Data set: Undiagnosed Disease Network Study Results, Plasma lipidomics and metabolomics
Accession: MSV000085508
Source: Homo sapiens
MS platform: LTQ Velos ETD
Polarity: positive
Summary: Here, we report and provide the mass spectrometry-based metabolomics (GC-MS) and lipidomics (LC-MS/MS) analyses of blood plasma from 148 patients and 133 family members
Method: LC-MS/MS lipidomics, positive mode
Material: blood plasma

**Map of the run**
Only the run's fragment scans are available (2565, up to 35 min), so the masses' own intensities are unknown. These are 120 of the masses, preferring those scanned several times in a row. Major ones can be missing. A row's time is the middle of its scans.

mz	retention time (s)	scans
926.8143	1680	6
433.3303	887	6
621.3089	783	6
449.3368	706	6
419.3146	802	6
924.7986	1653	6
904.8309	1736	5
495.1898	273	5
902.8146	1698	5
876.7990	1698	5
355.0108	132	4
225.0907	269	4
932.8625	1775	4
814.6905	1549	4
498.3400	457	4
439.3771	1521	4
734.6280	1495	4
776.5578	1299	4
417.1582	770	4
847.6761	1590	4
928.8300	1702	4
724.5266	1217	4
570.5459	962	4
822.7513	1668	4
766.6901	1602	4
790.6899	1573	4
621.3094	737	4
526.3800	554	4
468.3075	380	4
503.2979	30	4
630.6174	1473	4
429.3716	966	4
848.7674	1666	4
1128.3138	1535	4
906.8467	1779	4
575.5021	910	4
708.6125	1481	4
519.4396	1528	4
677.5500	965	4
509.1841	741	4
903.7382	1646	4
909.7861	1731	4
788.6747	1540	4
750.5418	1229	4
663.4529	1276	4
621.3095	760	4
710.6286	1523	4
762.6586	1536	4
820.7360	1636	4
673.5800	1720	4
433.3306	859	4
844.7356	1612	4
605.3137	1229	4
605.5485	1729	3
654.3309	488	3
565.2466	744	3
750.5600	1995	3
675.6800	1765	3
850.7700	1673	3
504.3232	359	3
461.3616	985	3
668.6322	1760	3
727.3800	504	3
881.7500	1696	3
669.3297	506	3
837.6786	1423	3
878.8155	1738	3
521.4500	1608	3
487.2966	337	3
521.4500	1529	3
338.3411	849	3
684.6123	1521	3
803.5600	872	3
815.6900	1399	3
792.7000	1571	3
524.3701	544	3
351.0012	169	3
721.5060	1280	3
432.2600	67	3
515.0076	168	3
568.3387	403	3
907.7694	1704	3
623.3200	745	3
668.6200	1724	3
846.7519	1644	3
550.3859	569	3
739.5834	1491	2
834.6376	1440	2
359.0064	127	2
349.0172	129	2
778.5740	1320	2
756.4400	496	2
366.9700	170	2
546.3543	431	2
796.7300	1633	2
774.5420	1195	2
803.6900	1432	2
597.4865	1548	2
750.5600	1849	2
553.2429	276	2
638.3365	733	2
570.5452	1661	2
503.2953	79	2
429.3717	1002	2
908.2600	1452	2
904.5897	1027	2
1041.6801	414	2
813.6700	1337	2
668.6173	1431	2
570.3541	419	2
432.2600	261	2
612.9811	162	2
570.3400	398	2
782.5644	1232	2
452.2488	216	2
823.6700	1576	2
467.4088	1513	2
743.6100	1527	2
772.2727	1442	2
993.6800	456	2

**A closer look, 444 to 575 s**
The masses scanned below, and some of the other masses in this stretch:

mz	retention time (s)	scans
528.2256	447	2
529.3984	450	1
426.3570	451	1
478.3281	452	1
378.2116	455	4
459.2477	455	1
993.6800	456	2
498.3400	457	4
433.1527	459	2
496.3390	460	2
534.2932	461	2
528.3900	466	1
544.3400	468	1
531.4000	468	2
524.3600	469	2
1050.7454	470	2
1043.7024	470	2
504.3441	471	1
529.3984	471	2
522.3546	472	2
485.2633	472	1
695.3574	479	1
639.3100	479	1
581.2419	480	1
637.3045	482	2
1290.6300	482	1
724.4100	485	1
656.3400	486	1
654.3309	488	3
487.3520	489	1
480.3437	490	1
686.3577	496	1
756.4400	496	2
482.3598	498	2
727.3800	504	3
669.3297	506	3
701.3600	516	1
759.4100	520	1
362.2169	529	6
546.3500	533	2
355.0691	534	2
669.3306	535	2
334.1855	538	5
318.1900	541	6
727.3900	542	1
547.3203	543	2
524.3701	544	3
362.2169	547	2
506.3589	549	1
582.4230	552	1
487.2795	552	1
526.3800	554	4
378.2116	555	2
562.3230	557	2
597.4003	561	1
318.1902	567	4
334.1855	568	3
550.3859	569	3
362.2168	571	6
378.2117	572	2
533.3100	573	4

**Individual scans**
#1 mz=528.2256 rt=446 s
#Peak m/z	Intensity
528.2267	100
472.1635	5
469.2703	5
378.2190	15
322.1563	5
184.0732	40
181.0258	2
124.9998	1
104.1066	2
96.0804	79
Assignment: Small ions: 96.0804 C6H10N+. Candidate ion formulas, none certain: C25H40NO7P2+ 0.24.

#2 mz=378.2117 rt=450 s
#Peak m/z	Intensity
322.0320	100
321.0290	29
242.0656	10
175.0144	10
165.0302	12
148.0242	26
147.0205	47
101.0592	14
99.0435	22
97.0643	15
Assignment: Not annotated.

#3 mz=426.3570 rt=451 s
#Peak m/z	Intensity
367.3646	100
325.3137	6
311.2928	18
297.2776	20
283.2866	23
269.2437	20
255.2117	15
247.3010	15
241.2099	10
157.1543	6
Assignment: Tentative composition C25H48NO4+. A better scan would help confirm this.

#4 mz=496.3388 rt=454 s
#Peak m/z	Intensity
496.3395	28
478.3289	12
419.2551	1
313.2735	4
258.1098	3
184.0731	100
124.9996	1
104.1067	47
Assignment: Fragments are those of a lysophosphatidylcholine. Mass fits LPC 16:0, C24H50NO7P, as [M+H]+.
Fragment ions:
496.3395 precursor
478.3289 C24H49NO6P+ loss of H2O
184.0731 C5H15NO4P+
104.1067 C5H14NO+

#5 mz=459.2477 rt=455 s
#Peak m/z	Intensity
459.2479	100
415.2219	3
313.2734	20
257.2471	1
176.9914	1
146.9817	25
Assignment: Tentatively C=COP(=O)(O)OCC(O)COC(=O)CCCCCCCCCCCCCCC or a related isomer (C21H41O7P, [M+Na]+). Likely class: Glycerophospholipids.
Structure candidates for C21H41O7P [M+Na]+, most likely first:
C=COP(=O)(O)OCC(O)COC(=O)CCCCCCCCCCCCCCC: 0.25
CCCCCCCCCCCCCCCC(=O)OCC(O)COP1(=O)OCCO1 (in silico): 0.10
something else: 0.65
Fragment ions:
459.2479 precursor
313.2734 C19H37O3+
146.9817 C2H5NaO4P+

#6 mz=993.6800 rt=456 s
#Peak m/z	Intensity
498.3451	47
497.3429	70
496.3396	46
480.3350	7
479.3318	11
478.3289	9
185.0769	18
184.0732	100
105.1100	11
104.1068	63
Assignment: Tentative composition C48H101N2O14P2+. The selected precursor is its M+2 isotope peak.

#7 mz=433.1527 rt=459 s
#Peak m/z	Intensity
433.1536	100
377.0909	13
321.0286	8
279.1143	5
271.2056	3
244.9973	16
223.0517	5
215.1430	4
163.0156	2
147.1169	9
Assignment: Losses from the precursor: C4H8 to 377.0909. Small ions: 147.1169 C11H15+. Candidate ion formulas, none certain: C24H27NaO4P+ 0.12.

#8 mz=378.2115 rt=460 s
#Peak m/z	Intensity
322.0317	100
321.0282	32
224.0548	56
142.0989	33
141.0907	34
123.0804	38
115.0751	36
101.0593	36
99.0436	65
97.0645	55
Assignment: Tentative composition C17H32NO8+. This spectrum alone may not be enough to confirm it.
Fragment ions:
141.0907 C8H13O2+
123.0804 C8H11O+
115.0751 C6H11O2+
101.0593 C5H9O2+
99.0436 C5H7O2+
97.0645 C6H9O+

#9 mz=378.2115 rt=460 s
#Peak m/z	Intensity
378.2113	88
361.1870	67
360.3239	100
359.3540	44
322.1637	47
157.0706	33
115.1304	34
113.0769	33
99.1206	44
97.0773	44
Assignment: No annotation.

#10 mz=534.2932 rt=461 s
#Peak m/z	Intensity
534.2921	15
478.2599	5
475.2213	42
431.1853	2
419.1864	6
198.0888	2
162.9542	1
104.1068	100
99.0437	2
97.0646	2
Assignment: Comes out with scan 4, and the two masses fit one molecule, C24H50NO7P, as [M+H]+ there and [M+K]+ here. Tentatively the lipid LPC 16:0 (C24H50NO7P, [M+K]+).
Fragment ions:
534.2921 precursor
475.2213 C21H41KO7P+ loss of C3H9N
104.1068 C5H14NO+

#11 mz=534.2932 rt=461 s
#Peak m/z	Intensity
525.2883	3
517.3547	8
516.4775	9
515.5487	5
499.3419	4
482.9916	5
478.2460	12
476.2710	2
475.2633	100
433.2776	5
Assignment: Comes out with scan 4, and together they fit one molecule, C24H50NO7P, as [M+H]+ there and [M+K]+ here. The ion is then C24H50KNO7P+.

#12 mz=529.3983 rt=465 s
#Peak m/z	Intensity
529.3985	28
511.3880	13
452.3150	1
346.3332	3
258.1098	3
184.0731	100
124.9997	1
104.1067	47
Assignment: Losses from the precursor: H2O to 511.3880. Candidate ion formulas, none certain: C32H53N2O4+ 0.84; C25H58N2O7P+ 0.14. If right, neutral C32H52N2O4, [M+H]+. If C32H53N2O4+: peaks explained: 511.3880 C32H51N2O3+, 104.1067 C5H14NO+.

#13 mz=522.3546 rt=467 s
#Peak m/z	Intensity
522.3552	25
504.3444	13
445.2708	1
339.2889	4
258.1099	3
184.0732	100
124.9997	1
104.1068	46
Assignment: LPC 18:1, C26H52NO7P, [M+H]+; lysophosphatidylcholine by its class-specific fragments. The chain is known only by its carbons and double bonds.
Fragment ions:
522.3552 precursor
504.3444 C26H51NO6P+ loss of H2O
184.0732 C5H15NO4P+
104.1068 C5H14NO+

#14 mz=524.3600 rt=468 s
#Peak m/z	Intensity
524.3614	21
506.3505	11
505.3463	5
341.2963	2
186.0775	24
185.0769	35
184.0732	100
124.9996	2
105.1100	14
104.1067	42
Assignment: The ion is C26H53NO7P+. Likely class: Glycerophospholipids. The selected precursor is its M+2 isotope peak.

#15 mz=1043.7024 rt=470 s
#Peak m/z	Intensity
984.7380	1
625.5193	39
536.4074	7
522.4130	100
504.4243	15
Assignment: Comes out with scan 13, and the two masses fit one molecule, C26H52NO7P, as [M+H]+ there and [2M+H]+ here. The ion is then C52H105N2O14P2+.

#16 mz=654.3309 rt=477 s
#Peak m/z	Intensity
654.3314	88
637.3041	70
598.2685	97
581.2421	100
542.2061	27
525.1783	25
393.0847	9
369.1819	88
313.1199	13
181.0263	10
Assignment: Tentative composition C33H54NO8P2+. A better scan would help confirm this.
Fragment ions:
654.3314 precursor
637.3041 C33H51O8P2+ loss of NH3
598.2685 C29H46NO8P2+ loss of C4H8
581.2421 C29H43O8P2+ loss of C4H11N
542.2061 C25H38NO8P2+
525.1783 C25H35O8P2+
393.0847 C15H23O8P2+
369.1819 C19H30O5P+
313.1199 C15H22O5P+
181.0263 C5H10O5P+

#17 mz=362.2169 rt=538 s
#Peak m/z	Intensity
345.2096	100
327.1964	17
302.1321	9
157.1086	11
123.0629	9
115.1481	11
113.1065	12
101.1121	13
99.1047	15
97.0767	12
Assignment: The ion is C17H32NO7+. A better scan would help confirm this.

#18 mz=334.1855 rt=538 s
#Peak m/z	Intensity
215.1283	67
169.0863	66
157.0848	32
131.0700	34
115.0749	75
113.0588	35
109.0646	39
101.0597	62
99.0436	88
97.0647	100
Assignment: Tentative composition C15H28NO7+. This spectrum alone may not be enough to confirm it.
Fragment ions:
215.1283 C11H19O4+
169.0863 C9H13O3+
157.0848 C8H13O3+
131.0700 C6H11O3+
115.0749 C6H11O2+
113.0588 C6H9O2+
109.0646 C7H9O+
101.0597 C5H9O2+
99.0436 C5H7O2+
97.0647 C6H9O+

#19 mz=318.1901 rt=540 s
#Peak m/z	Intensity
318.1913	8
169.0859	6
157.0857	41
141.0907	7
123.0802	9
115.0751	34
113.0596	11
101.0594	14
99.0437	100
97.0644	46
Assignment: C15H28NO6+; most likely C15H24O6 as [M+NH4]+. No structure assigned.
Structure candidates for C15H24O6 [M+NH4]+, most likely first:
CC=COC1C(C2COC(C)(C)O2)OC2OC(C)(C)OC21: 0.11
something else: 0.89
Fragment ions:
318.1913 precursor
169.0859 C9H13O3+
157.0857 C8H13O3+
141.0907 C8H13O2+
123.0802 C8H11O+
115.0751 C6H11O2+
113.0596 C6H9O2+
101.0594 C5H9O2+
99.0437 C5H7O2+
97.0644 C6H9O+

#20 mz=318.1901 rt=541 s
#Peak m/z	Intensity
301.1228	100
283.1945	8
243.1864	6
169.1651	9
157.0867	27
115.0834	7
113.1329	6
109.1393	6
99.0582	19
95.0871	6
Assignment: The ion is C15H28NO6+. A better scan would help confirm this. Some main peaks are unassigned, so the spectrum may be mixed.

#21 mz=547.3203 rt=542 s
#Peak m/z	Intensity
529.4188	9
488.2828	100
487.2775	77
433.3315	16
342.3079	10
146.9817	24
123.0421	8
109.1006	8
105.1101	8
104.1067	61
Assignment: Small ions: 109.1006 C8H13+, 104.1067 C5H14NO+. Possible markers: 104.1067 (choline).

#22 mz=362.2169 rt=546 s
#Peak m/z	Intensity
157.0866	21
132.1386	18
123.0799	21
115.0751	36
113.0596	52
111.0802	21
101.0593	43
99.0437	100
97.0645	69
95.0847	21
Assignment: C17H32NO7+; most likely C17H28O7 as [M+NH4]+. No structure assigned.
Fragment ions:
157.0866 C8H13O3+
123.0799 C8H11O+
115.0751 C6H11O2+
113.0596 C6H9O2+
111.0802 C7H11O+
101.0593 C5H9O2+
99.0437 C5H7O2+
97.0645 C6H9O+
95.0847 C7H11+

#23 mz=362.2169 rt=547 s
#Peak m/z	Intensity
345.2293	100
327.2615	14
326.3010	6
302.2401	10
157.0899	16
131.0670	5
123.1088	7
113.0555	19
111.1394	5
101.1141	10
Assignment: The ion is C17H32NO7+. A better scan would help confirm this.

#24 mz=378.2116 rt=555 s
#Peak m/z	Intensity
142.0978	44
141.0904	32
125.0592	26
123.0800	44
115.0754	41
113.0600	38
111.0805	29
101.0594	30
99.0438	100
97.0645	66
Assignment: Tentative composition C17H32NO8+. This spectrum alone may not be enough to confirm it.
Fragment ions:
141.0904 C8H13O2+
125.0592 C7H9O2+
123.0800 C8H11O+
115.0754 C6H11O2+
113.0600 C6H9O2+
111.0805 C7H11O+
101.0594 C5H9O2+
99.0438 C5H7O2+
97.0645 C6H9O+

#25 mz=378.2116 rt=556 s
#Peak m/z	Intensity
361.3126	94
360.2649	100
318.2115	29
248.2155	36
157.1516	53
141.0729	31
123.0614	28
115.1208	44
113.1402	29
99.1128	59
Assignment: Unassigned.

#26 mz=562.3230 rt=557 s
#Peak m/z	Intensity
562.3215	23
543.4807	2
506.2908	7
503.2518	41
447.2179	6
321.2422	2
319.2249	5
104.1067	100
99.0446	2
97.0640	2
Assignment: Tentatively the lipid LPC 18:0 (C26H54NO7P, [M+K]+).
Fragment ions:
562.3215 precursor
503.2518 C23H45KO7P+ loss of C3H9N
104.1067 C5H14NO+

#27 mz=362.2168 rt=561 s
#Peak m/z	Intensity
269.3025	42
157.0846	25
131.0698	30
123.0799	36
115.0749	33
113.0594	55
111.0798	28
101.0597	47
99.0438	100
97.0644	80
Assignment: C17H32NO7+; most likely C17H28O7 as [M+NH4]+. No structure assigned.
Fragment ions:
131.0698 C6H11O3+
123.0799 C8H11O+
115.0749 C6H11O2+
113.0594 C6H9O2+
111.0798 C7H11O+
101.0597 C5H9O2+
99.0438 C5H7O2+
97.0644 C6H9O+

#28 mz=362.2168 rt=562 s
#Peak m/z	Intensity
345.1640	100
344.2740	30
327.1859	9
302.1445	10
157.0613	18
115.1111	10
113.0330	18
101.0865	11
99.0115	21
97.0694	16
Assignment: The ion is C17H32NO7+. A better scan would help confirm this.

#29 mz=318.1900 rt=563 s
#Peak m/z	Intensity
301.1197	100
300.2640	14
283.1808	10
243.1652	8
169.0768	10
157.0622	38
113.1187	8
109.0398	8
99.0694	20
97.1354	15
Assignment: The ion is C15H28NO6+. A better scan would help confirm this. Some main peaks are unassigned, so the spectrum may be mixed.

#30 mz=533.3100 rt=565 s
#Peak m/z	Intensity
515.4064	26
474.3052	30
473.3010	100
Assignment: Tentative composition C30H45O8+. A better scan would help confirm this.

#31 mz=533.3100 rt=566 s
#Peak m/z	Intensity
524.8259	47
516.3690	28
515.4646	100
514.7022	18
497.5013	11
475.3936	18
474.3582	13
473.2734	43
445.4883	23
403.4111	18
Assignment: Tentative composition C30H45O8+. A better scan would help confirm this.

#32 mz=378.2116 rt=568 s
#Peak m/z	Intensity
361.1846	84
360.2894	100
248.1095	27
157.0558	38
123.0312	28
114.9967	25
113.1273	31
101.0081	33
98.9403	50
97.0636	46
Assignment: Losses from the precursor: NH3 to 361.1846.

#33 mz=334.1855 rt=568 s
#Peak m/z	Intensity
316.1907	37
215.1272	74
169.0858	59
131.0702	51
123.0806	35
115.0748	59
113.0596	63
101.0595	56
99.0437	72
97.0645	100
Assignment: Tentative composition C15H28NO7+. This spectrum alone may not be enough to confirm it.
Fragment ions:
215.1272 C11H19O4+
169.0858 C9H13O3+
131.0702 C6H11O3+
123.0806 C8H11O+
115.0748 C6H11O2+
113.0596 C6H9O2+
101.0595 C5H9O2+
99.0437 C5H7O2+
97.0645 C6H9O+

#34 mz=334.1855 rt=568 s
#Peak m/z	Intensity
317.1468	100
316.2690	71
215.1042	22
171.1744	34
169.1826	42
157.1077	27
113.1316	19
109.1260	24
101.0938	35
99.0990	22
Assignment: Small ions: 171.1744 C11H23O+, 157.1077 C6H13N4O+, 113.1316 C8H17+.

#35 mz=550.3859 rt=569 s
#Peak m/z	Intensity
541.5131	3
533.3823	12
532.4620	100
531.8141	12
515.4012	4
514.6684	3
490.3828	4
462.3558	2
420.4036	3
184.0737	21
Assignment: Tentative composition C28H57NO7P+. Some main peaks are unassigned, so the spectrum may be mixed.

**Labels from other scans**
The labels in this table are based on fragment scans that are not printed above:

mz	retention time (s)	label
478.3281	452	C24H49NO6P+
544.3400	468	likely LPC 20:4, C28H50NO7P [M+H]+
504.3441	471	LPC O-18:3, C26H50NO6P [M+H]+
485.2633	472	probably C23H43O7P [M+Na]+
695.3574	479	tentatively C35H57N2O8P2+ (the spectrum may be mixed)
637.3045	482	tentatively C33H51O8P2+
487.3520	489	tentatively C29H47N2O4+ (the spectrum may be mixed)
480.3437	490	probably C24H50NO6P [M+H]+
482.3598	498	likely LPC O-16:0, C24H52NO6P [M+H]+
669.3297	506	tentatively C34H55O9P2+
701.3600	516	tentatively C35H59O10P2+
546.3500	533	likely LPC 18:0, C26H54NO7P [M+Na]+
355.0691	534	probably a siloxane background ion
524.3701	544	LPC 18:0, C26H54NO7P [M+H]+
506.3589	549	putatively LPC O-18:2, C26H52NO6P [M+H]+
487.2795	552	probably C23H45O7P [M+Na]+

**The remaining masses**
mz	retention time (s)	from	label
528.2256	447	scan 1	unassigned
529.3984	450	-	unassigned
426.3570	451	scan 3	tentatively C25H48NO4+
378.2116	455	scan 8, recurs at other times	tentatively C17H32NO8+ (perhaps background, or a peak's tail)
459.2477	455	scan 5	tentatively C=COP(=O)(O)OCC(O)COC(=O)CCCCCCCCCCCCCCC or an isomer, C21H41O7P [M+Na]+
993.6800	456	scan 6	perhaps an isotope peak of C48H101N2O14P2+
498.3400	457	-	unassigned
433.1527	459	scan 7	unassigned
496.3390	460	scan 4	LPC 16:0, C24H50NO7P [M+H]+
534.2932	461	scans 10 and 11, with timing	probably [M+K]+ of the molecule that gives 496.3390 (LPC 16:0)
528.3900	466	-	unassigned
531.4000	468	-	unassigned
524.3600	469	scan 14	perhaps an isotope peak of C26H53NO7P+
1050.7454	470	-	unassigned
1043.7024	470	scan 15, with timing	probably [2M+H]+ of the molecule that gives 522.3546 (LPC 18:1)
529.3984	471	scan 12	unassigned
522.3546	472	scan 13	LPC 18:1, C26H52NO7P [M+H]+
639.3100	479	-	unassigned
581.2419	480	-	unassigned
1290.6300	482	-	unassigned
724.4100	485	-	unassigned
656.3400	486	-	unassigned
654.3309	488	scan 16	tentatively C33H54NO8P2+
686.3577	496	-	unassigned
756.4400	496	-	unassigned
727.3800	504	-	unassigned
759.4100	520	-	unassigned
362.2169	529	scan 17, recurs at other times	probably C17H32NO7+ (perhaps background, or a peak's tail)
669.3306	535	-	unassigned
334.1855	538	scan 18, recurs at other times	tentatively C15H28NO7+ (perhaps background, or a peak's tail)
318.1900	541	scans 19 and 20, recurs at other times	probably C15H24O6 [M+NH4]+ (perhaps background, or a peak's tail)
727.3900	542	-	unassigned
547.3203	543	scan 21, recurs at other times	unassigned (perhaps background, or a peak's tail)
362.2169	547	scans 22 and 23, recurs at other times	probably C17H28O7 [M+NH4]+ (perhaps background, or a peak's tail)
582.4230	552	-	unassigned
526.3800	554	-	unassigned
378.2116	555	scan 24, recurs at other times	tentatively C17H32NO8+ (perhaps background, or a peak's tail)
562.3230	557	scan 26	tentatively LPC 18:0, C26H54NO7P [M+K]+
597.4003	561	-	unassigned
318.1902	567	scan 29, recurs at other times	probably C15H28NO6+ (the spectrum may be mixed) (perhaps background, or a peak's tail)
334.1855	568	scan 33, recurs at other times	tentatively C15H28NO7+ (perhaps background, or a peak's tail)
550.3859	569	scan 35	tentatively C28H57NO7P+ (the spectrum may be mixed)
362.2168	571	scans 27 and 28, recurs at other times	probably C17H28O7 [M+NH4]+ (perhaps background, or a peak's tail)
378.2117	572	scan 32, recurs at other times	unassigned (perhaps background, or a peak's tail)
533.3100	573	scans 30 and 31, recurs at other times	tentatively C30H45O8+ (perhaps background, or a peak's tail)

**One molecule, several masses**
- At 460 s, 2 masses probably come from one molecule, LPC 16:0 (C24H50NO7P): 496.3390 [M+H]+ and 534.2932 [M+K]+.
- At 472 s, 2 masses probably come from one molecule, LPC 18:1 (C26H52NO7P): 522.3546 [M+H]+ and 1043.7024 [2M+H]+.